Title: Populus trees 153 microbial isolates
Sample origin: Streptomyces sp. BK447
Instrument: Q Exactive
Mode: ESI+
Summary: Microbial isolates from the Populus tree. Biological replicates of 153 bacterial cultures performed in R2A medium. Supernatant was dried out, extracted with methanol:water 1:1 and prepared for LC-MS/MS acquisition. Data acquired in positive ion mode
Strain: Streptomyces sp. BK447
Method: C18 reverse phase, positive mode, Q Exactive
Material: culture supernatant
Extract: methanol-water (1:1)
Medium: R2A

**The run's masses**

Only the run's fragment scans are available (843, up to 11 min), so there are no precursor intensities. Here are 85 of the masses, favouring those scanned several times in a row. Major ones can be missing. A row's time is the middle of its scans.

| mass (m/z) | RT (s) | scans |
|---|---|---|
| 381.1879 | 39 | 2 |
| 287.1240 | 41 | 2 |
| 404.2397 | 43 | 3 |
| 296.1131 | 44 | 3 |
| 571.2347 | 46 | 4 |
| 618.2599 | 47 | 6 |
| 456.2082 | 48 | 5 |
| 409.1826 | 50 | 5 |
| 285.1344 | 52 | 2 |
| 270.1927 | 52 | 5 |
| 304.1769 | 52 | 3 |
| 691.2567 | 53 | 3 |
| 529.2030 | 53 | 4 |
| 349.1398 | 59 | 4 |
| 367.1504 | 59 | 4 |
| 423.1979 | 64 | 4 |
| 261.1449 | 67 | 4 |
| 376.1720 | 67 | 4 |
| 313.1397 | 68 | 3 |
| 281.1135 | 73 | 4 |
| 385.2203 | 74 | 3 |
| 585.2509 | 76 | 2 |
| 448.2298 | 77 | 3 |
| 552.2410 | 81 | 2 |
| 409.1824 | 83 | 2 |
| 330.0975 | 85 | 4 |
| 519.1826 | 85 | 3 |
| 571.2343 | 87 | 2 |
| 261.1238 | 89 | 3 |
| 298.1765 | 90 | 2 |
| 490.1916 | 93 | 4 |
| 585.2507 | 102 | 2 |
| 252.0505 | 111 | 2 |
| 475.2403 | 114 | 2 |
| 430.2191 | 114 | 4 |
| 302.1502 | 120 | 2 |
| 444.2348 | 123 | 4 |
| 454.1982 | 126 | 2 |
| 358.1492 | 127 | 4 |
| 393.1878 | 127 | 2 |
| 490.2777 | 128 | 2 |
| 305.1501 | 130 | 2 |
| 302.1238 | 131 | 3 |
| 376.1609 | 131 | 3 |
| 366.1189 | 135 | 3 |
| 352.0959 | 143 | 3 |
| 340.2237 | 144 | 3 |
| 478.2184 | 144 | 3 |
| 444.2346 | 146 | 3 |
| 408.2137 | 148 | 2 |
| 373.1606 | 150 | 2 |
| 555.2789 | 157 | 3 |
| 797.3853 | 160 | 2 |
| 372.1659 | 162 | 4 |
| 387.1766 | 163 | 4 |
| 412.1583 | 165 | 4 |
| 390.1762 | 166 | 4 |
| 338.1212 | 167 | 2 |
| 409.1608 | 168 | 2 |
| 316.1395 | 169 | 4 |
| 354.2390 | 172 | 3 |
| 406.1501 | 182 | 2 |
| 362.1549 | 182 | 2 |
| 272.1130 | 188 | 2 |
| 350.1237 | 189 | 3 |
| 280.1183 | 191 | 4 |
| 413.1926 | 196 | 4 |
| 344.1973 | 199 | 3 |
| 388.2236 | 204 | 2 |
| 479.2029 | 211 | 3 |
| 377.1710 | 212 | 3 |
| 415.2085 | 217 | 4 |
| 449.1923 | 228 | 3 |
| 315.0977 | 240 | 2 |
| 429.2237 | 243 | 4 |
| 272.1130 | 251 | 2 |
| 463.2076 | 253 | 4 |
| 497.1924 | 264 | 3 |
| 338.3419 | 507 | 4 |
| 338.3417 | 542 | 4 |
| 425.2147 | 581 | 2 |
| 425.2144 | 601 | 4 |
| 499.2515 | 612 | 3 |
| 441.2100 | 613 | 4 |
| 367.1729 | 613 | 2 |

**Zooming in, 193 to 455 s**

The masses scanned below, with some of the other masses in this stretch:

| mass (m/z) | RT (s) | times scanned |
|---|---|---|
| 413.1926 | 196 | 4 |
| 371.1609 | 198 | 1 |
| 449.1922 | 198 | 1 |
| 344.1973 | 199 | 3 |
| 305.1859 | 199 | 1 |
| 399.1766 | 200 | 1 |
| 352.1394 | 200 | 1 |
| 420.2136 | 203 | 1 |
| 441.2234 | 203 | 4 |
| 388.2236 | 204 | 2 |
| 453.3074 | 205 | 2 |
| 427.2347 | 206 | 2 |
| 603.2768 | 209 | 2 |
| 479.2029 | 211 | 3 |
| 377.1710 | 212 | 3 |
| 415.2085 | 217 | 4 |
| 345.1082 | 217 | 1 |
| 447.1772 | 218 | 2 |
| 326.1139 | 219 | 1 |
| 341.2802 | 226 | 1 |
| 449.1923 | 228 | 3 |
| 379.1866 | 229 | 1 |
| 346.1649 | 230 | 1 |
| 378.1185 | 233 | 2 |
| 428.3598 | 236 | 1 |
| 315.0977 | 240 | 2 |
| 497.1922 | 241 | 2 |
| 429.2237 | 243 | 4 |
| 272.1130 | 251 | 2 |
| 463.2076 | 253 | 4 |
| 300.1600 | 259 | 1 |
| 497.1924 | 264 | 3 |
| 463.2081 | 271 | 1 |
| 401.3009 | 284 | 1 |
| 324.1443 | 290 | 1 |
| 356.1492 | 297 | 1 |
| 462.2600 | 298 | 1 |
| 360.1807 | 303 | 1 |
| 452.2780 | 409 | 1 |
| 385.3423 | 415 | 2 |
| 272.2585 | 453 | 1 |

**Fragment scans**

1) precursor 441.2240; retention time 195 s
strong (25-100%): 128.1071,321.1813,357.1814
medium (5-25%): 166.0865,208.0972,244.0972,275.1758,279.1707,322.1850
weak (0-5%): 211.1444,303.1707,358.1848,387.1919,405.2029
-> Likely formula C21H32N2O8 ([M+H]+, ion C21H33N2O8+). Class: Carboxylic acids and derivatives.
Ranked candidates for C21H32N2O8 [M+H]+: CC(C)CC(NC1OC(CO)C(O)C(O)C1O)C(=O)NC(Cc1ccccc1)C(=O)O (in silico): 11%; not listed: 89%
Peak formulas, by exact mass: 128.1071 C7H14NO+; 166.0865 C9H12NO2+; 208.0972 C11H14NO3+; 211.1444 C11H19N2O2+; 275.1758 C16H23N2O2+ (loss of C5H10O6); 279.1707 C15H23N2O3+ (loss of C6H10O5); 303.1707 C17H23N2O3+ (loss of C4H10O5); 321.1813 C17H25N2O4+ (loss of C4H8O4); 357.1814 C20H25N2O4+; 387.1919 C21H27N2O5+ (loss of 3 H2O); 405.2029 C21H29N2O6+ (loss of 2 H2O)

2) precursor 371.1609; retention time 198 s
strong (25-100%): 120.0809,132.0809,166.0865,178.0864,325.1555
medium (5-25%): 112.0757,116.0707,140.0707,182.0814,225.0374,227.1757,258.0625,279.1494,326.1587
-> [M+H]+ of C20H22N2O5; a weak lead is O=C(CNC(Cc1ccccc1)C(=O)O)NC(Cc1ccccc1)C(=O)O or something close to it. Class: Carboxylic acids and derivatives.
Peak formulas, by exact mass: 112.0757 C6H10NO+; 116.0707 C5H10NO2+; 132.0809 C9H10N+; 140.0707 C7H10NO2+; 166.0865 C9H12NO2+; 178.0864 C10H12NO2+ (loss of C10H11NO3); 182.0814 C9H12NO3+ (loss of C11H11NO2); 279.1494 C18H19N2O+ (loss of C2H4O4); 325.1555 C19H21N2O3+ (loss of CH2O2)

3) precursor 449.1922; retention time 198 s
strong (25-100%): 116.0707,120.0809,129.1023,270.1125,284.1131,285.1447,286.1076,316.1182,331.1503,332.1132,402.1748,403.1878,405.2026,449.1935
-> Likely formula C22H28N2O8 ([M+H]+, ion C22H29N2O8+). Class: Carboxylic acids and derivatives. A better scan would help confirm this.
Peak formulas, by exact mass: 116.0707 C5H10NO2+; 129.1023 C6H13N2O+; 270.1125 C16H16NO3+ (loss of C6H13NO5); 284.1131 C13H18NO6+ (loss of C9H11NO2); 285.1447 C13H21N2O5+ (loss of C9H8O3); 286.1076 C16H16NO4+ (loss of C6H13NO4); 316.1182 C17H18NO5+ (loss of C5H11NO3); 331.1503 C14H23N2O7+ (loss of C8H6O); 332.1132 C17H18NO6+ (loss of C5H11NO2); 403.1878 C21H27N2O6+ (loss of CH2O2); 405.2026 C21H29N2O6+ (loss of CO2); 449.1935 C22H29N2O8+ (precursor)

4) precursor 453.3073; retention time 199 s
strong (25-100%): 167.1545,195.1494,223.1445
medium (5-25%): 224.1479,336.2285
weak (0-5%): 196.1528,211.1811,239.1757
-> Likely formula C23H40N4O5 ([M+H]+, ion C23H41N4O5+).
Peak formulas, by exact mass: 167.1545 C10H19N2+; 195.1494 C11H19N2O+; 223.1445 C12H19N2O2+; 336.2285 C18H30N3O3+ (loss of C5H11NO2)

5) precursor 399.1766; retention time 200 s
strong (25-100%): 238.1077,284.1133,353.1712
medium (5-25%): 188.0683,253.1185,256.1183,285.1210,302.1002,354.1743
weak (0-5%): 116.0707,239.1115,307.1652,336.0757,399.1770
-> Ion formula probably C18H27N2O8+.
Peak formulas, by exact mass: 238.1077 C12H16NO4+ (loss of C6H11NO4); 253.1185 C12H17N2O4+ (loss of C6H10O4); 256.1183 C12H18NO5+ (loss of C6H9NO3); 284.1133 C13H18NO6+ (loss of C5H9NO2); 285.1210 C13H19NO6+•; 353.1712 C17H25N2O6+ (loss of CH2O2); 399.1770 C18H27N2O8+ (precursor)

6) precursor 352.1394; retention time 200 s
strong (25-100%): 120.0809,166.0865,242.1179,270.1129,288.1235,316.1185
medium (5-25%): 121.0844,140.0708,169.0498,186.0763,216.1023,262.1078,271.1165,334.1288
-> [M+H]+ of C17H21NO7; a weak lead is O=C(O)CCC(CCC(=O)NC(Cc1ccccc1)C(=O)O)C(=O)O or something close to it. Class: Carboxylic acids and derivatives.
Peak formulas, by exact mass: 140.0708 C7H10NO2+; 166.0865 C9H12NO2+ (loss of C8H10O5); 169.0498 C8H9O4+ (loss of C9H13NO3); 186.0763 C8H12NO4+ (loss of C9H10O3); 216.1023 C13H14NO2+ (loss of C4H8O5); 242.1179 C15H16NO2+ (loss of C2H6O5); 262.1078 C14H16NO4+ (loss of C3H6O3); 270.1129 C16H16NO3+; 288.1235 C16H18NO4+ (loss of CH2O2 + H2O); 316.1185 C17H18NO5+ (loss of 2 H2O); 334.1288 C17H20NO6+ (loss of H2O)

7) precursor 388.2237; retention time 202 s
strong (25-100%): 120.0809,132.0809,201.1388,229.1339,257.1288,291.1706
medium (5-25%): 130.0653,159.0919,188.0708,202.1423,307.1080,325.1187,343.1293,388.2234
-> Likely formula C21H29N3O4 ([M+H]+, ion C21H30N3O4+). Class: Carboxylic acids and derivatives.
Peak formulas, by exact mass: 130.0653 C9H8N+; 132.0809 C9H10N+; 159.0919 C10H11N2+; 188.0708 C11H10NO2+; 201.1388 C13H17N2+ (loss of C8H13NO4); 229.1339 C14H17N2O+ (loss of C7H13NO3); 257.1288 C15H17N2O2+ (loss of C6H13NO2); 291.1706 C16H23N2O3+ (loss of C5H7NO); 388.2234 C21H30N3O4+ (precursor)

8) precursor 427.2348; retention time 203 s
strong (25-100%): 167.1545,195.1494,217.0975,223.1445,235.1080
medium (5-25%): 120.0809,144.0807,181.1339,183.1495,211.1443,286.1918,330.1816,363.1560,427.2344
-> Ion formula probably C23H31N4O4+.
Peak formulas, by exact mass: 144.0807 C10H10N+; 167.1545 C10H19N2+; 181.1339 C10H17N2O+; 183.1495 C10H19N2O+; 195.1494 C11H19N2O+; 211.1443 C11H19N2O2+; 217.0975 C12H13N2O2+; 223.1445 C12H19N2O2+; 235.1080 C12H15N2O3+ (loss of C11H16N2O); 286.1918 C17H24N3O+ (loss of C6H7NO3); 330.1816 C18H24N3O3+ (loss of C5H7NO); 427.2344 C23H31N4O4+ (precursor)

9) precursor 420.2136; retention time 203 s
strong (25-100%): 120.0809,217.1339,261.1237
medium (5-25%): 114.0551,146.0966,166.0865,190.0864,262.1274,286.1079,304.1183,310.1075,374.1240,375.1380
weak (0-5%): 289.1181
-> Likely formula C21H29N3O6 ([M+H]+, ion C21H30N3O6+).
Peak formulas, by exact mass: 114.0551 C5H8NO2+; 146.0966 C10H12N+; 166.0865 C9H12NO2+; 190.0864 C11H12NO2+; 217.1339 C13H17N2O+; 261.1237 C14H17N2O3+ (loss of C7H13NO3); 286.1079 C16H16NO4+ (loss of C5H14N2O2); 289.1181 C15H17N2O4+ (loss of C6H13NO2); 304.1183 C16H18NO5+ (loss of C5H12N2O); 310.1075 C18H16NO4+

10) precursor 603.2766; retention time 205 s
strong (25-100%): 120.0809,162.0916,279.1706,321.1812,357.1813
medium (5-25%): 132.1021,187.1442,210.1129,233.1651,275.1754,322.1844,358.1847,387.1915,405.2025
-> Ion formula probably C27H43N2O13+.
Peak formulas, by exact mass: 132.1021 C6H14NO2+; 162.0916 C10H12NO+; 187.1442 C9H19N2O2+; 210.1129 C11H16NO3+; 233.1651 C14H21N2O+; 275.1754 C16H23N2O2+; 279.1706 C15H23N2O3+; 321.1812 C17H25N2O4+; 405.2025 C21H29N2O6+ (loss of C6H14O7)

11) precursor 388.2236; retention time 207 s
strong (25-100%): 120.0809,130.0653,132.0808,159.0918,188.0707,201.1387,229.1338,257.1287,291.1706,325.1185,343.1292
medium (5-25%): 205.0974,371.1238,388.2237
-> Likely formula C21H29N3O4 ([M+H]+, ion C21H30N3O4+).
Peak formulas, by exact mass: 130.0653 C9H8N+; 132.0808 C9H10N+; 159.0918 C10H11N2+; 188.0707 C11H10NO2+; 201.1387 C13H17N2+ (loss of C8H13NO4); 205.0974 C11H13N2O2+ (loss of C10H17NO2); 229.1338 C14H17N2O+ (loss of C7H13NO3); 257.1287 C15H17N2O2+ (loss of C6H13NO2); 291.1706 C16H23N2O3+ (loss of C5H7NO); 388.2237 C21H30N3O4+ (precursor)

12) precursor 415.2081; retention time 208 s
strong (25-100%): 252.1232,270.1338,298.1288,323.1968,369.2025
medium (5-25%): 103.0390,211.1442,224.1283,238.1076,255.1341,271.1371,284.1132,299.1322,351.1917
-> Likely formula C19H30N2O8 ([M+H]+, ion C19H31N2O8+).
Peak formulas, by exact mass: 103.0390 C4H7O3+; 211.1442 C11H19N2O2+; 224.1283 C12H18NO3+ (loss of C7H13NO5); 238.1076 C12H16NO4+ (loss of C7H15NO4); 252.1232 C13H18NO4+ (loss of C6H13NO4); 255.1341 C12H19N2O4+ (loss of C7H12O4); 270.1338 C13H20NO5+ (loss of C6H11NO3); 284.1132 C13H18NO6+ (loss of C6H13NO2); 298.1288 C14H20NO6+ (loss of C5H11NO2); 323.1968 C17H27N2O4+ (loss of C2H4O4); 351.1917 C18H27N2O5+ (loss of CH2O2 + H2O); 369.2025 C18H29N2O6+ (loss of CH2O2)

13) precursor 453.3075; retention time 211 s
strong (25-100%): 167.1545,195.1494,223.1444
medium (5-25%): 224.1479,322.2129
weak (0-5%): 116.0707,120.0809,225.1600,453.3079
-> Likely formula C23H40N4O5 ([M+H]+, ion C23H41N4O5+).
Peak formulas, by exact mass: 167.1545 C10H19N2+; 195.1494 C11H19N2O+; 223.1444 C12H19N2O2+; 322.2129 C17H28N3O3+ (loss of C6H13NO2); 453.3079 C23H41N4O5+ (precursor)

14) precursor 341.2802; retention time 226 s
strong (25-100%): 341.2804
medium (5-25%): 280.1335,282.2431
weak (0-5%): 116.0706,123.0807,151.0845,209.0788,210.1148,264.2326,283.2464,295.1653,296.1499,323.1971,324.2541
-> Neutral losses: NH3 to 324.2541. Low-mass fragments fit 123.0807 C8H11O+, 116.0706 C5H10NO2+. Formula: undetermined. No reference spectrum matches.

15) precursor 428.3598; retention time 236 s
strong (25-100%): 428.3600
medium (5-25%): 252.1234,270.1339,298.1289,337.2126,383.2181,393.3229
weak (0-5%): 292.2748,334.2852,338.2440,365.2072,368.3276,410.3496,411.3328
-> Neutral losses: NH3 to 411.3328, H2O to 410.3496, H2O + NH3 to 393.3229. Formula: undetermined. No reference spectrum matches.

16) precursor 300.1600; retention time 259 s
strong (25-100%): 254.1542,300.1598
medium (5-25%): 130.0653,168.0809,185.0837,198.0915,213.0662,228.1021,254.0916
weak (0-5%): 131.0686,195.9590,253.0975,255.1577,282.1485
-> Ion formula probably C18H22NO3+.
Peak formulas, by exact mass: 130.0653 C9H8N+ (loss of C9H14O3); 168.0809 C12H10N+ (loss of C6H12O3); 185.0837 C12H11NO+•; 198.0915 C13H12NO+ (loss of C5H10O2); 228.1021 C14H14NO2+ (loss of C4H8O); 254.1542 C17H20NO+ (loss of CH2O2); 282.1485 C18H20NO2+ (loss of H2O); 300.1598 C18H22NO3+ (precursor)

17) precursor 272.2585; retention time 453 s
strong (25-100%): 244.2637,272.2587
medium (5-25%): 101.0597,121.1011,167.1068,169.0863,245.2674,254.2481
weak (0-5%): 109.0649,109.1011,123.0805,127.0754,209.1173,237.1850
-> Likely formula C16H33NO2 ([M+H]+, ion C16H34NO2+).
Peak formulas, by exact mass: 101.0597 C5H9O2+ (loss of C11H25N); 109.0649 C7H9O+; 109.1011 C8H13+; 121.1011 C9H13+; 123.0805 C8H11O+; 127.0754 C7H11O2+; 244.2637 C15H34NO+ (loss of CO); 254.2481 C16H32NO+ (loss of H2O); 272.2587 C16H34NO2+ (precursor)

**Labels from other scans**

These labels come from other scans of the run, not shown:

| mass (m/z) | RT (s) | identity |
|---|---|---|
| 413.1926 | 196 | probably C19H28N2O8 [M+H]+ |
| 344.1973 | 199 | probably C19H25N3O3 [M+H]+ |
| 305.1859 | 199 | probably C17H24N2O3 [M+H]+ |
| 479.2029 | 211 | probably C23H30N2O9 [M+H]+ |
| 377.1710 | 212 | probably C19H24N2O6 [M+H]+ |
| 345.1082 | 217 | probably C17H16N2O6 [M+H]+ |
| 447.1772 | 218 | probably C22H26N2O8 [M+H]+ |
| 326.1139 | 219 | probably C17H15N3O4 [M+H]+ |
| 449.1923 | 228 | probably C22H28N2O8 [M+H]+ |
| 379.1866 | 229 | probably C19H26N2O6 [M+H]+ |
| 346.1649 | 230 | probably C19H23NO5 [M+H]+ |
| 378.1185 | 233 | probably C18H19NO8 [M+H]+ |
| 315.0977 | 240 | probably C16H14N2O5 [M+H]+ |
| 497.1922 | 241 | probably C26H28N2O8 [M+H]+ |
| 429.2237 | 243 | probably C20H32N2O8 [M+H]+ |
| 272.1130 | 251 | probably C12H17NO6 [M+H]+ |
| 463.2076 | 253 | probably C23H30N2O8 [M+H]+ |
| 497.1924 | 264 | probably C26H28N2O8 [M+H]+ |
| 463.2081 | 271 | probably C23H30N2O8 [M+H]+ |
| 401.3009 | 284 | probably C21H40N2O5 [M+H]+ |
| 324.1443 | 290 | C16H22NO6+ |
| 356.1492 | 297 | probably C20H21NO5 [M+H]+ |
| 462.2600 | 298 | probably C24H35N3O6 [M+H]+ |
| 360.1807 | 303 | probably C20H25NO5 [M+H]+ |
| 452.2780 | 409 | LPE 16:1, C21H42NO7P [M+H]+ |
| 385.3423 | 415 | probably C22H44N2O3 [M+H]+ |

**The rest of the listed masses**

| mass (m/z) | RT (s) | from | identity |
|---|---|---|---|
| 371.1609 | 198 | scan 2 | tentatively O=C(CNC(Cc1ccccc1)C(=O)O)NC(Cc1ccccc1)C(=O)O or an isomer, C20H22N2O5 [M+H]+ |
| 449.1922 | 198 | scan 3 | probably C22H28N2O8 [M+H]+ |
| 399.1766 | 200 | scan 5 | tentatively C18H27N2O8+ |
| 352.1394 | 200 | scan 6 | tentatively O=C(O)CCC(CCC(=O)NC(Cc1ccccc1)C(=O)O)C(=O)O or an isomer, C17H21NO7 [M+H]+ |
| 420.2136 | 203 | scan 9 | probably C21H29N3O6 [M+H]+ |
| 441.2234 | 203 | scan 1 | probably C21H32N2O8 [M+H]+ |
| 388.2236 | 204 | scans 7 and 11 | probably C21H29N3O4 [M+H]+ |
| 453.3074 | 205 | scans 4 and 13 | probably C23H40N4O5 [M+H]+ |
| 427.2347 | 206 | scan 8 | tentatively C23H31N4O4+ |
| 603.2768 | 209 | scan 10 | tentatively C27H43N2O13+ |
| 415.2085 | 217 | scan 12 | probably C19H30N2O8 [M+H]+ |
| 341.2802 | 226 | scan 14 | not assigned |
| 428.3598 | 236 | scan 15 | not assigned |
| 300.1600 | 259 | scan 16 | tentatively C18H22NO3+ |
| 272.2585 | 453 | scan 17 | probably C16H33NO2 [M+H]+ |